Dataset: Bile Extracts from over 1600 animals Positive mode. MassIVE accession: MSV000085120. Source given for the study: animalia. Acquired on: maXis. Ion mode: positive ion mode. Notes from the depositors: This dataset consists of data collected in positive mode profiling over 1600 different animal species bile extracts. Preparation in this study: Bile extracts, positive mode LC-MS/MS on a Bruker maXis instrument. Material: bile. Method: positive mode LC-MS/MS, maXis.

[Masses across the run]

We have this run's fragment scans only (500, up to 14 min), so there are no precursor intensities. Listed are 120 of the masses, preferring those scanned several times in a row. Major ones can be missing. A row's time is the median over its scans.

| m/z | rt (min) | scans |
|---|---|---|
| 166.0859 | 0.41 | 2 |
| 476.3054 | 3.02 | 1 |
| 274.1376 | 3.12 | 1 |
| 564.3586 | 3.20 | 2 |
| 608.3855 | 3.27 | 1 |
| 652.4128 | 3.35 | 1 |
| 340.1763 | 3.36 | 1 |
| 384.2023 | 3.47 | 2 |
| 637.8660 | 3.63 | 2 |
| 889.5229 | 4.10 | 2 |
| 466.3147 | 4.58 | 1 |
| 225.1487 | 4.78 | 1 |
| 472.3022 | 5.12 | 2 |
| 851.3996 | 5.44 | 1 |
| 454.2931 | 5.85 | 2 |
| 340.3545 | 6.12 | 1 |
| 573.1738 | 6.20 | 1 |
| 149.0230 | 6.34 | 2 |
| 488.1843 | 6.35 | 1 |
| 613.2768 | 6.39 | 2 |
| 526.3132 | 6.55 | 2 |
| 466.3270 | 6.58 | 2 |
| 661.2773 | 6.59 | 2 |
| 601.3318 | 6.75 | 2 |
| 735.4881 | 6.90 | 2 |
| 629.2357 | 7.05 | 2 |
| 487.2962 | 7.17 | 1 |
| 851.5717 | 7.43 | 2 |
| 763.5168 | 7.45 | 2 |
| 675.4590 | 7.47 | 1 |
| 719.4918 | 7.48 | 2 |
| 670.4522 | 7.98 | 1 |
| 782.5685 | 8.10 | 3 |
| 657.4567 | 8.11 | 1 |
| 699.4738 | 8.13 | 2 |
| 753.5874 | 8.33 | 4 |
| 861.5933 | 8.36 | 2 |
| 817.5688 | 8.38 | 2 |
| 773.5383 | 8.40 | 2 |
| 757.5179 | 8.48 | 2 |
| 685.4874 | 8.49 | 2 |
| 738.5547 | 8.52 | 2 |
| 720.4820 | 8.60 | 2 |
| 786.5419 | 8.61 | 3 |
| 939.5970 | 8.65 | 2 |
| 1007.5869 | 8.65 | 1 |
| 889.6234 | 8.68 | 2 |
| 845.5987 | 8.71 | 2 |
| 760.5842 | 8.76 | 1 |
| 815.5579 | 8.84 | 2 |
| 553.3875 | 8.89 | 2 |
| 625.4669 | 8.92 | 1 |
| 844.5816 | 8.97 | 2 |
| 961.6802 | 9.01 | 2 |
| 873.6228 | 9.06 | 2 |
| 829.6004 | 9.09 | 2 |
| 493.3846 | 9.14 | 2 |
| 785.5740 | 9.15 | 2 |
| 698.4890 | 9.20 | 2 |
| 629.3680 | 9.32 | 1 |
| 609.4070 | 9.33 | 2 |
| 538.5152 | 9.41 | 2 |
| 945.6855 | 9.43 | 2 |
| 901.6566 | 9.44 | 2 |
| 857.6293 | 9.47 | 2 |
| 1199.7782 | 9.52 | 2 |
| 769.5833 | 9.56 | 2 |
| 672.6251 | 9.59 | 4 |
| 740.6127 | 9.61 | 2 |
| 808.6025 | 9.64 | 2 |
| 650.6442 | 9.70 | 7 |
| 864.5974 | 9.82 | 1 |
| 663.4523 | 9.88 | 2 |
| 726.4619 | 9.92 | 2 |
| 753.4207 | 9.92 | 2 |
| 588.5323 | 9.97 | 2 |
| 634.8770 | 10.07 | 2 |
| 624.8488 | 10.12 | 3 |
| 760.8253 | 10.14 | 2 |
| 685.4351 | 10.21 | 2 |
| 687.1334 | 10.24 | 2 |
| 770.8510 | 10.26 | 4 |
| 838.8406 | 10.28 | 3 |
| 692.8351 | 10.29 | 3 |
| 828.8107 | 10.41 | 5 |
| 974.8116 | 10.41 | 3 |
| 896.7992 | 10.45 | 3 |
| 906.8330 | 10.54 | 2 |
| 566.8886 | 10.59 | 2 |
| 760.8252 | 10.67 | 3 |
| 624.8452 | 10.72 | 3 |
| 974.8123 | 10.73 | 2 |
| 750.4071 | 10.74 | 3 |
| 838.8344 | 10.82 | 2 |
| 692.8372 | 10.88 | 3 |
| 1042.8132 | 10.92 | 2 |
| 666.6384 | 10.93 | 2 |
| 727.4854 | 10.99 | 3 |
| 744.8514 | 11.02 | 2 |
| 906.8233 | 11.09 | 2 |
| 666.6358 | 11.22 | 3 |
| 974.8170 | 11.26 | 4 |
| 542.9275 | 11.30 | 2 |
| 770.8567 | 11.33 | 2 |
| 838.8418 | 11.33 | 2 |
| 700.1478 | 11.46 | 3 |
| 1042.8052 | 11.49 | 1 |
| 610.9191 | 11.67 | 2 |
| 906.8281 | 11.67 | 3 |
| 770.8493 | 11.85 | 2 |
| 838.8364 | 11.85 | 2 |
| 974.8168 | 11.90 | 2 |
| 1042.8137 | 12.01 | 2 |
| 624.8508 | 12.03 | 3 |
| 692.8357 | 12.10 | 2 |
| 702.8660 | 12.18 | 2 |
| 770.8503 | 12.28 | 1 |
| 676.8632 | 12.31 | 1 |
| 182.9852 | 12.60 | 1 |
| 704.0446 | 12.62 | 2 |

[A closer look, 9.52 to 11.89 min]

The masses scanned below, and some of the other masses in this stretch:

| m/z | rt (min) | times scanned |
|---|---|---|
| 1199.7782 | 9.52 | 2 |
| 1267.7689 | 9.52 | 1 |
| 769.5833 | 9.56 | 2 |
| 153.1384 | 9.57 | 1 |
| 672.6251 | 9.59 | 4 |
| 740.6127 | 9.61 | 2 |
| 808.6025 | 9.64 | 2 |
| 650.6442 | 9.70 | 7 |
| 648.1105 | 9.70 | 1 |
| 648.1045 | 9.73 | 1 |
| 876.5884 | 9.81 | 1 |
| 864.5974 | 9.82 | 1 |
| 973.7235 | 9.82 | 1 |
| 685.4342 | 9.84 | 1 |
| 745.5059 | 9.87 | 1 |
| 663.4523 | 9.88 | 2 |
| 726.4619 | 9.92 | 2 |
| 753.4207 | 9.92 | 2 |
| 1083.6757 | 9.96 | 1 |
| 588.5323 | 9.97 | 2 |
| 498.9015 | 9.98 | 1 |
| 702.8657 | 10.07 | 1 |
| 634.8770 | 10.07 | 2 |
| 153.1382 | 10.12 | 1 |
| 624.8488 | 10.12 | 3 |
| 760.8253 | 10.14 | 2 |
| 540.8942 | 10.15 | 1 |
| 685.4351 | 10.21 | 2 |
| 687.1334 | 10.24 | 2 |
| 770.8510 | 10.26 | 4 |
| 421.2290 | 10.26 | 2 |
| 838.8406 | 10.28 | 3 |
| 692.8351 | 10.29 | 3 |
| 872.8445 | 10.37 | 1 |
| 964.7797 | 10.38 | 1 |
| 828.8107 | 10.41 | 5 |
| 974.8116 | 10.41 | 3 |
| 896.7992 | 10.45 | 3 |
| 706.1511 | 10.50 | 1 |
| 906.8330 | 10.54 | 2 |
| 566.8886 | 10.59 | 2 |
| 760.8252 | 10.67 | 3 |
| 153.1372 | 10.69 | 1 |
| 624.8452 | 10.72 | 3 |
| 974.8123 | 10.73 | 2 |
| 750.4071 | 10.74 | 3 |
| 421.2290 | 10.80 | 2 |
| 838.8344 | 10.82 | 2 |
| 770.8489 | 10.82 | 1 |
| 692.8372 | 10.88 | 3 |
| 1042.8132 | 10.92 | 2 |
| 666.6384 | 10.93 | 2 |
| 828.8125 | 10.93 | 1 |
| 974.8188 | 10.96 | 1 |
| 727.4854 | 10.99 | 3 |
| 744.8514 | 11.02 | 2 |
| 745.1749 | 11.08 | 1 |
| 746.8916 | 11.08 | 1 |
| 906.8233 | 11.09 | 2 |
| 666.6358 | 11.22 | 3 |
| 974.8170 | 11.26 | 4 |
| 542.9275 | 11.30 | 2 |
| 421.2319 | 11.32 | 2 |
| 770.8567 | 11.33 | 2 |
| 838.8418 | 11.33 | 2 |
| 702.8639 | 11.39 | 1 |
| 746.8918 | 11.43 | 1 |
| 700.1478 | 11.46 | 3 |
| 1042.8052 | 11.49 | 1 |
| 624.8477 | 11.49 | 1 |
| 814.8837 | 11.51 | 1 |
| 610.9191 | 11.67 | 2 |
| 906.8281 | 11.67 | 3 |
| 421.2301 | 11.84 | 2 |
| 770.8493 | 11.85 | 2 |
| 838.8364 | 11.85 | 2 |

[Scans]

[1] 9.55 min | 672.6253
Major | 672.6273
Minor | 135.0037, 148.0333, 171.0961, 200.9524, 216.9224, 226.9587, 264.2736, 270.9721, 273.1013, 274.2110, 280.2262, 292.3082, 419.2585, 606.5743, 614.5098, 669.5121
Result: Best ion formula, uncertain: C42H83NNaO3+. This ion alone may not settle the call.

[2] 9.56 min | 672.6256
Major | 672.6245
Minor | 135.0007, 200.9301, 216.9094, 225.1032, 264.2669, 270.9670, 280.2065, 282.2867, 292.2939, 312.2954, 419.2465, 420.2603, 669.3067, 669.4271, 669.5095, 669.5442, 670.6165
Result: Best ion formula, uncertain: C42H83NNaO3+. This ion alone may not settle the call.

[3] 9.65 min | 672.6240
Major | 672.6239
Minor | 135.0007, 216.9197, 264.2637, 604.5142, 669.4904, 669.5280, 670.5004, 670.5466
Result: Reads as inorganic or metal-containing ion. This scan alone may not settle the call.

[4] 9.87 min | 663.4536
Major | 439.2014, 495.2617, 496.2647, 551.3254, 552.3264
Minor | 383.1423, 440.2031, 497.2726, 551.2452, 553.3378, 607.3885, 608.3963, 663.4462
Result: Likely Tris(2,4-di-tert-butylphenyl)phosphate, CC(C)(C)c1ccc(OP(=O)(Oc2ccc(C(C)(C)C)cc2C(C)(C)C)Oc2ccc(C(C)(C)C)cc2C(C)(C)C)c(C(C)(C)C)c1 (C42H63O4P, [M+H]+). Likely class: Organic phosphoric acids and derivatives.
Structure candidates for C42H63O4P [M+H]+, most likely first: 0.84 Tris(2,4-di-tert-butylphenyl)phosphate, CC(C)(C)c1ccc(OP(=O)(Oc2ccc(C(C)(C)C)cc2C(C)(C)C)Oc2ccc(C(C)(C)C)cc2C(C)(C)C)c(C(C)(C)C)c1; 0.16 none of these
Peak formulas, by exact mass: 383.1423 C22H24O4P+; 439.2014 C26H32O4P+; 495.2617 C30H40O4P+; 551.3254 C34H48O4P+; 553.3378 C34H50O4P+; 607.3885 C38H56O4P+ (loss of C4H8); 663.4462 precursor

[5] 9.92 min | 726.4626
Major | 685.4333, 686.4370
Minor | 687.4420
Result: Candidate ion formulas, none certain: C35H68NO14+ 0.11. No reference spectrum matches.

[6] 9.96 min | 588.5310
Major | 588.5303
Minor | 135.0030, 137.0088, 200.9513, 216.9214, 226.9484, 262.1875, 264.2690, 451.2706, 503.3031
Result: Reads as inorganic or metal-containing ion.

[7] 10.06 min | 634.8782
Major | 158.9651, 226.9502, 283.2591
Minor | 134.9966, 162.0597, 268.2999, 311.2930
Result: Reads as salt cluster ion.

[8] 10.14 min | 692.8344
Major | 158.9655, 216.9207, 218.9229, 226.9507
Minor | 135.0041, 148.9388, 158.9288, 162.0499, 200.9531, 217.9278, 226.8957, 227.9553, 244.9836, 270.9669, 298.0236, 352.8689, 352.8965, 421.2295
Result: Reads as inorganic or metal-containing ion.

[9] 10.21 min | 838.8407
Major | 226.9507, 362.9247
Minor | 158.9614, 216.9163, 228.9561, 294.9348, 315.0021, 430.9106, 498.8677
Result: Reads as salt cluster ion.

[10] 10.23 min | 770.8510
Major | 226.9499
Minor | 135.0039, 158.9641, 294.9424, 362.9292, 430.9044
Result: Reads as salt cluster ion.

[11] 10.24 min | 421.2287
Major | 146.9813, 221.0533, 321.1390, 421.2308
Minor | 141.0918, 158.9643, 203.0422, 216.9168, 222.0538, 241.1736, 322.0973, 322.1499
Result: Composition C18H39NaO7P+; not identified further. Likely class: Organic phosphoric acids and derivatives.
Peak formulas, by exact mass: 141.0918 C8H13O2+; 146.9813 C2H5NaO4P+; 203.0422 C6H13NaO4P+; 221.0533 C6H15NaO5P+; 241.1736 C12H26NaO3+; 321.1390 C12H27NaO6P+; 421.2308 precursor

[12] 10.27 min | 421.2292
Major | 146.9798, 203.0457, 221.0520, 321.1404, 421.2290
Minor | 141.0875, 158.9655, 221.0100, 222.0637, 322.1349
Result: Composition C18H39NaO7P+; not identified further. Likely class: Organic phosphoric acids and derivatives.
Peak formulas, by exact mass: 141.0875 C6H14NaO2+; 146.9798 C2H5NaO4P+; 321.1404 C12H27NaO6P+; 421.2290 precursor

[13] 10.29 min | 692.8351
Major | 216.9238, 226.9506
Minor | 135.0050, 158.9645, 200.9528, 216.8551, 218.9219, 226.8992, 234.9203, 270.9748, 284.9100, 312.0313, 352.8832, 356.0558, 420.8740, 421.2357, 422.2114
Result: Reads as inorganic or metal-containing ion.

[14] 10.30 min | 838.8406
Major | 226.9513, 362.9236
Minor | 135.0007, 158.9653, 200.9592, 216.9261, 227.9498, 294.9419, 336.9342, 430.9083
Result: Reads as salt cluster ion.

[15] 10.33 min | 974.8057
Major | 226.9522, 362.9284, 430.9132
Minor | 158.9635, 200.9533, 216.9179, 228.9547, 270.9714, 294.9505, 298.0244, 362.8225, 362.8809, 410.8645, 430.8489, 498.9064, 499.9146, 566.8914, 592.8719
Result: Best ion formula, uncertain: C63H108NO6+. This scan alone may not settle the call. Some main peaks are unassigned, so the spectrum may be mixed.

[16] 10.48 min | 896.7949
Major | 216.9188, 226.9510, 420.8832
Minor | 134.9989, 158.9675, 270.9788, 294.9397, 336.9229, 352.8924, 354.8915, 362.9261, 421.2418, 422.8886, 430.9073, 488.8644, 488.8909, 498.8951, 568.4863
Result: Reads as salt cluster ion (C11H13N2O26Na10K2+).

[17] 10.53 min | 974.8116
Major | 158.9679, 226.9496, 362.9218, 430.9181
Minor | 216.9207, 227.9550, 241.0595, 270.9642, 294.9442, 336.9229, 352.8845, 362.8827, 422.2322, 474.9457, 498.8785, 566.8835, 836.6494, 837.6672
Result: Best ion formula, uncertain: C63H108NO6+. This scan alone may not settle the call. Some main peaks are unassigned, so the spectrum may be mixed.

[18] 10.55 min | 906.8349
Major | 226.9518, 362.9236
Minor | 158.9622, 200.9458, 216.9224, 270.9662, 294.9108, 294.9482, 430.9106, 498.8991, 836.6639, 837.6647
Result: Reads as salt cluster ion (C13H9O22F6Na12+). This scan alone may not settle the call.

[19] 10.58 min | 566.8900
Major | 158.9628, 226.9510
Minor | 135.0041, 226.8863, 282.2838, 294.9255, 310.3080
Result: Reads as salt cluster ion.

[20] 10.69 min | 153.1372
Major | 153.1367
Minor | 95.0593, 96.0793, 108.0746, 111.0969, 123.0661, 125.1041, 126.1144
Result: Composition C9H17N2+; not identified further. This scan alone may not settle the call.

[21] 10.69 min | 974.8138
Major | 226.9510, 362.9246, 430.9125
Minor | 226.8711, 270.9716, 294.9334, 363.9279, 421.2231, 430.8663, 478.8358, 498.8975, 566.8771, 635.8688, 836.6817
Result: Best ion formula, uncertain: C63H108NO6+. This scan alone may not settle the call. Some main peaks are unassigned, so the spectrum may be mixed.

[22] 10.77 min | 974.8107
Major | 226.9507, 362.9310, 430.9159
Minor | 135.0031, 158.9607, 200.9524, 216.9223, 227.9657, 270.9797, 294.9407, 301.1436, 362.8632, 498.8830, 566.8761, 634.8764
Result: Best ion formula, uncertain: C63H108NO6+. This scan alone may not settle the call. Some main peaks are unassigned, so the spectrum may be mixed.

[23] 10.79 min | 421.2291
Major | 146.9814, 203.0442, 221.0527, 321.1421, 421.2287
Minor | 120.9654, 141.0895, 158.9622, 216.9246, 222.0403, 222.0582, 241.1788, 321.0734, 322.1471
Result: Composition C18H39NaO7P+; not identified further. Likely class: Organic phosphoric acids and derivatives.
Peak formulas, by exact mass: 146.9814 C2H5NaO4P+; 321.1421 C12H27NaO6P+; 421.2287 precursor

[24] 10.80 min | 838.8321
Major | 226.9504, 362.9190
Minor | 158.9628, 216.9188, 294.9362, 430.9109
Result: Reads as salt cluster ion (C9H8O17F12P2Na7+).

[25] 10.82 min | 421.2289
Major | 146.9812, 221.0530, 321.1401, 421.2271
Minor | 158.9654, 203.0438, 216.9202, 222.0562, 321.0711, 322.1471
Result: Composition C18H39NaO7P+; not identified further. Likely class: Organic phosphoric acids and derivatives.
Peak formulas, by exact mass: 146.9812 C2H5NaO4P+; 221.0530 C6H15NaO5P+; 321.1401 C12H27NaO6P+; 421.2271 precursor

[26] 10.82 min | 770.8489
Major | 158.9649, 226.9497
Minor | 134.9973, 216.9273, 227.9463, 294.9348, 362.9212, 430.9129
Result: Reads as salt cluster ion.

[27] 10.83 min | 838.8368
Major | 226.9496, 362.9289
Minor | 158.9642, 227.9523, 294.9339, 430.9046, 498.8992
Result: Reads as salt cluster ion.

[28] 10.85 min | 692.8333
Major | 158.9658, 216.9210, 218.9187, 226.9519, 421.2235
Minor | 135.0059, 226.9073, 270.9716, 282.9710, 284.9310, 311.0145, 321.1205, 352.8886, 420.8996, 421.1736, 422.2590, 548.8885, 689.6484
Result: Reads as inorganic or metal-containing ion.

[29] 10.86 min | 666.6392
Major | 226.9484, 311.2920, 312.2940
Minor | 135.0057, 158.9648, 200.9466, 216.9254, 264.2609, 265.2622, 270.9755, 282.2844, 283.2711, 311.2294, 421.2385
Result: Tentatively dimethylbis[2-(octadecanoyloxy)ethyl]azanium, CCCCCCCCCCCCCCCCCC(=O)OCC[N+](C)(C)CCOC(=O)CCCCCCCCCCCCCCCCC or a related isomer (C42H84NO4, [M]+).
Peak formulas, by exact mass: 311.2920 C20H39O2+

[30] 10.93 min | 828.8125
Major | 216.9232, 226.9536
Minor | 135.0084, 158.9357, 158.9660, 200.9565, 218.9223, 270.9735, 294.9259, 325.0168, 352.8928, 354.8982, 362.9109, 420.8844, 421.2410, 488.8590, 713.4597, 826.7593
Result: Reads as salt cluster ion (C11H11O22ClNa13+).

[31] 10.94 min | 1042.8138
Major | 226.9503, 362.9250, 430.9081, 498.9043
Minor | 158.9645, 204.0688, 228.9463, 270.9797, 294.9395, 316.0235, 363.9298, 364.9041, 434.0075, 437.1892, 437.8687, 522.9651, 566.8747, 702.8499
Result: Reads as salt cluster ion (C15H13O28F3Na15+).

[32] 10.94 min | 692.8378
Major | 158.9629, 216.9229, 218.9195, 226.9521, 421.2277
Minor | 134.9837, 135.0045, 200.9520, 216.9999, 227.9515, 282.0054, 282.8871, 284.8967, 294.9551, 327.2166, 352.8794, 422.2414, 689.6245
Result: Reads as inorganic or metal-containing ion.

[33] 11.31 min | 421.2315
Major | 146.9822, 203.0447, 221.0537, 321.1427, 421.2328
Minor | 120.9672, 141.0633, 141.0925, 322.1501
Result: Likely formula C18H39O7P ([M+Na]+, ion C18H39NaO7P+). Likely class: Organic phosphoric acids and derivatives.
Structure candidates for C18H39O7P [M+Na]+, most likely first: 0.17 Tri(butoxyethyl)phosphate, CCCCOCCOP(=O)(OCCOCCCC)OCCOCCCC; 0.83 none of these
Peak formulas, by exact mass: 120.9672 C2H2O4P+; 321.1427 C12H27NaO6P+; 421.2328 precursor

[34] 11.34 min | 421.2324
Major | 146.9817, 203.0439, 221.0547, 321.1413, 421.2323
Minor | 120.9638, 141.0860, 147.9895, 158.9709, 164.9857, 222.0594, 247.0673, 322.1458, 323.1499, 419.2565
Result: Likely formula C18H39O7P ([M+Na]+, ion C18H39NaO7P+). Likely class: Organic phosphoric acids and derivatives.
Structure candidates for C18H39O7P [M+Na]+, most likely first: 0.17 Tri(butoxyethyl)phosphate, CCCCOCCOP(=O)(OCCOCCCC)OCCOCCCC; 0.83 none of these
Peak formulas, by exact mass: 141.0860 C6H14NaO2+; 247.0673 C8H17NaO5P+; 321.1413 C12H27NaO6P+; 421.2323 precursor

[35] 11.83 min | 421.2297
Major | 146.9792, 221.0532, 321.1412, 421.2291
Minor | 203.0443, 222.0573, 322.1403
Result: Likely formula C18H39O7P ([M+Na]+, ion C18H39NaO7P+). Likely class: Organic phosphoric acids and derivatives.
Structure candidates for C18H39O7P [M+Na]+, most likely first: 0.17 Tri(butoxyethyl)phosphate, CCCCOCCOP(=O)(OCCOCCCC)OCCOCCCC; 0.83 none of these
Peak formulas, by exact mass: 146.9792 C2H5NaO4P+; 221.0532 C6H15NaO5P+; 321.1412 C12H27NaO6P+; 421.2291 precursor

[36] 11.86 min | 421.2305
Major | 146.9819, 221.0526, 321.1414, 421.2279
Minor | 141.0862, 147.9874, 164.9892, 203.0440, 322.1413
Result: Likely formula C18H39O7P ([M+Na]+, ion C18H39NaO7P+). Likely class: Organic phosphoric acids and derivatives.
Structure candidates for C18H39O7P [M+Na]+, most likely first: 0.17 Tri(butoxyethyl)phosphate, CCCCOCCOP(=O)(OCCOCCCC)OCCOCCCC; 0.83 none of these
Peak formulas, by exact mass: 141.0862 C6H14NaO2+; 321.1414 C12H27NaO6P+; 421.2279 precursor

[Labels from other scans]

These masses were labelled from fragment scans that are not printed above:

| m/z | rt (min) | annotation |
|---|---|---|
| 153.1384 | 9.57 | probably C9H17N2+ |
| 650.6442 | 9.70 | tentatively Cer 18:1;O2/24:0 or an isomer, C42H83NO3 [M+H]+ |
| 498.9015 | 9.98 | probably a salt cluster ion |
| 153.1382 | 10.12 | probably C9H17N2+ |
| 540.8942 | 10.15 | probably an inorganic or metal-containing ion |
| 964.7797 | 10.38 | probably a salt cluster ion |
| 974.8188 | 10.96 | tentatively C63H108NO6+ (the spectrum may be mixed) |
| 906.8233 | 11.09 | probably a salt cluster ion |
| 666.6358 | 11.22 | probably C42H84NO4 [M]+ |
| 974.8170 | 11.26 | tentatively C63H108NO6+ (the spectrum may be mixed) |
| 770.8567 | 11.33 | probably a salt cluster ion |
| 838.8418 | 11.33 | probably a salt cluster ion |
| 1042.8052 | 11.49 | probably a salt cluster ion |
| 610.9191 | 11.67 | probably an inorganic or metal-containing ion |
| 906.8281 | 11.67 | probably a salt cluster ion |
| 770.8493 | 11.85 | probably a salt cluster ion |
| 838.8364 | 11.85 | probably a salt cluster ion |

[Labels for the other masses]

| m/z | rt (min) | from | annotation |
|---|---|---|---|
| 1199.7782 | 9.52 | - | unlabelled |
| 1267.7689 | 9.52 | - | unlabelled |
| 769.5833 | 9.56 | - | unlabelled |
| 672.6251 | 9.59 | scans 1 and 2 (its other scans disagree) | tentatively C42H83NNaO3+ |
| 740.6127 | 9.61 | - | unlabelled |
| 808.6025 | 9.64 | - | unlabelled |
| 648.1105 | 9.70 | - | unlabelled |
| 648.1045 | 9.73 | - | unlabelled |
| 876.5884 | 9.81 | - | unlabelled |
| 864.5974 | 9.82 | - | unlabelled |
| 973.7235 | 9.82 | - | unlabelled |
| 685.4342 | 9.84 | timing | probably [M+Na]+ of the molecule that gives 663.4523 (likely Tris(2,4-di-tert-butylphenyl)phosphate), usually a lab contaminant |
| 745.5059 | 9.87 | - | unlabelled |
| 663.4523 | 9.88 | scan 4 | likely Tris(2,4-di-tert-butylphenyl)phosphate, C42H63O4P [M+H]+, usually a lab contaminant |
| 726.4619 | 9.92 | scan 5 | unlabelled |
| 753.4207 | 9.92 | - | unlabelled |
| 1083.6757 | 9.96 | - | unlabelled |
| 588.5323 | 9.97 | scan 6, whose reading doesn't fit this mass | unlabelled |
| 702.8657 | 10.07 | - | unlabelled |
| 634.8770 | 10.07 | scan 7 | probably a salt cluster ion |
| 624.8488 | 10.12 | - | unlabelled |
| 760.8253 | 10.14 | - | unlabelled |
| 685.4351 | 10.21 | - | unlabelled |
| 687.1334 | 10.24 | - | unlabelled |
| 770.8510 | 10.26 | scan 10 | probably a salt cluster ion |
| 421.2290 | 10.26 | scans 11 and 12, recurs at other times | C18H39NaO7P+ (perhaps background, or a peak's tail) |
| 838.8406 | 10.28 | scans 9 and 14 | probably a salt cluster ion |
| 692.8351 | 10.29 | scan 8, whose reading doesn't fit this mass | unlabelled |
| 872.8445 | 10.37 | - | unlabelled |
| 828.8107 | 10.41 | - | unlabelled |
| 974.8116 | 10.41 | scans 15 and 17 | tentatively C63H108NO6+ (the spectrum may be mixed) |
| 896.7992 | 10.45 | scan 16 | probably a salt cluster ion |
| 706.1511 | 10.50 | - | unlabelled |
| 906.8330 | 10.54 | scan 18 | probably a salt cluster ion |
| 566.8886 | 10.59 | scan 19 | probably a salt cluster ion |
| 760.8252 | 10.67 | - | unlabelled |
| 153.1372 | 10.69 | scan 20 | probably C9H17N2+ |
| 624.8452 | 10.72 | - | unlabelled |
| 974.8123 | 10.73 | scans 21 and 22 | tentatively C63H108NO6+ (the spectrum may be mixed) |
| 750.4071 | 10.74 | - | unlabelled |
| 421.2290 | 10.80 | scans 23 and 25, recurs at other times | C18H39NaO7P+ (perhaps background, or a peak's tail) |
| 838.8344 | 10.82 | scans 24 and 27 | probably a salt cluster ion |
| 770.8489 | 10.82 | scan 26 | probably a salt cluster ion |
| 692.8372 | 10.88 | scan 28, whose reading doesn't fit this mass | unlabelled |
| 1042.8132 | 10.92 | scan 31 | probably a salt cluster ion |
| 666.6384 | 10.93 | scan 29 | tentatively dimethylbis[2-(octadecanoyloxy)ethyl]azanium or an isomer, C42H84NO4 [M]+, usually a lab contaminant |
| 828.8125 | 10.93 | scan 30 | probably a salt cluster ion |
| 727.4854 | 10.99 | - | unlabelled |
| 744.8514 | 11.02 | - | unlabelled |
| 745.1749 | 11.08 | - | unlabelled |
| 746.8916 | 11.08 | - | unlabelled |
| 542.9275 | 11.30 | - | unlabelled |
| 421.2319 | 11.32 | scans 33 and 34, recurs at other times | probably C18H39O7P [M+Na]+ (perhaps background, or a peak's tail) |
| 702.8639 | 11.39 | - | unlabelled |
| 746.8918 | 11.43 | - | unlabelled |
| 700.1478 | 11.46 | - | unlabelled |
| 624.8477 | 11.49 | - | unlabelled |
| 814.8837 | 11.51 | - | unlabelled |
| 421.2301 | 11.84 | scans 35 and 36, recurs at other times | probably C18H39O7P [M+Na]+ (perhaps background, or a peak's tail) |

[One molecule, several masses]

- At 9.88 min, 2 masses probably come from one molecule, likely Tris(2,4-di-tert-butylphenyl)phosphate (C42H63O4P), usually a lab contaminant: 663.4523 [M+H]+ and 685.4342 [M+Na]+.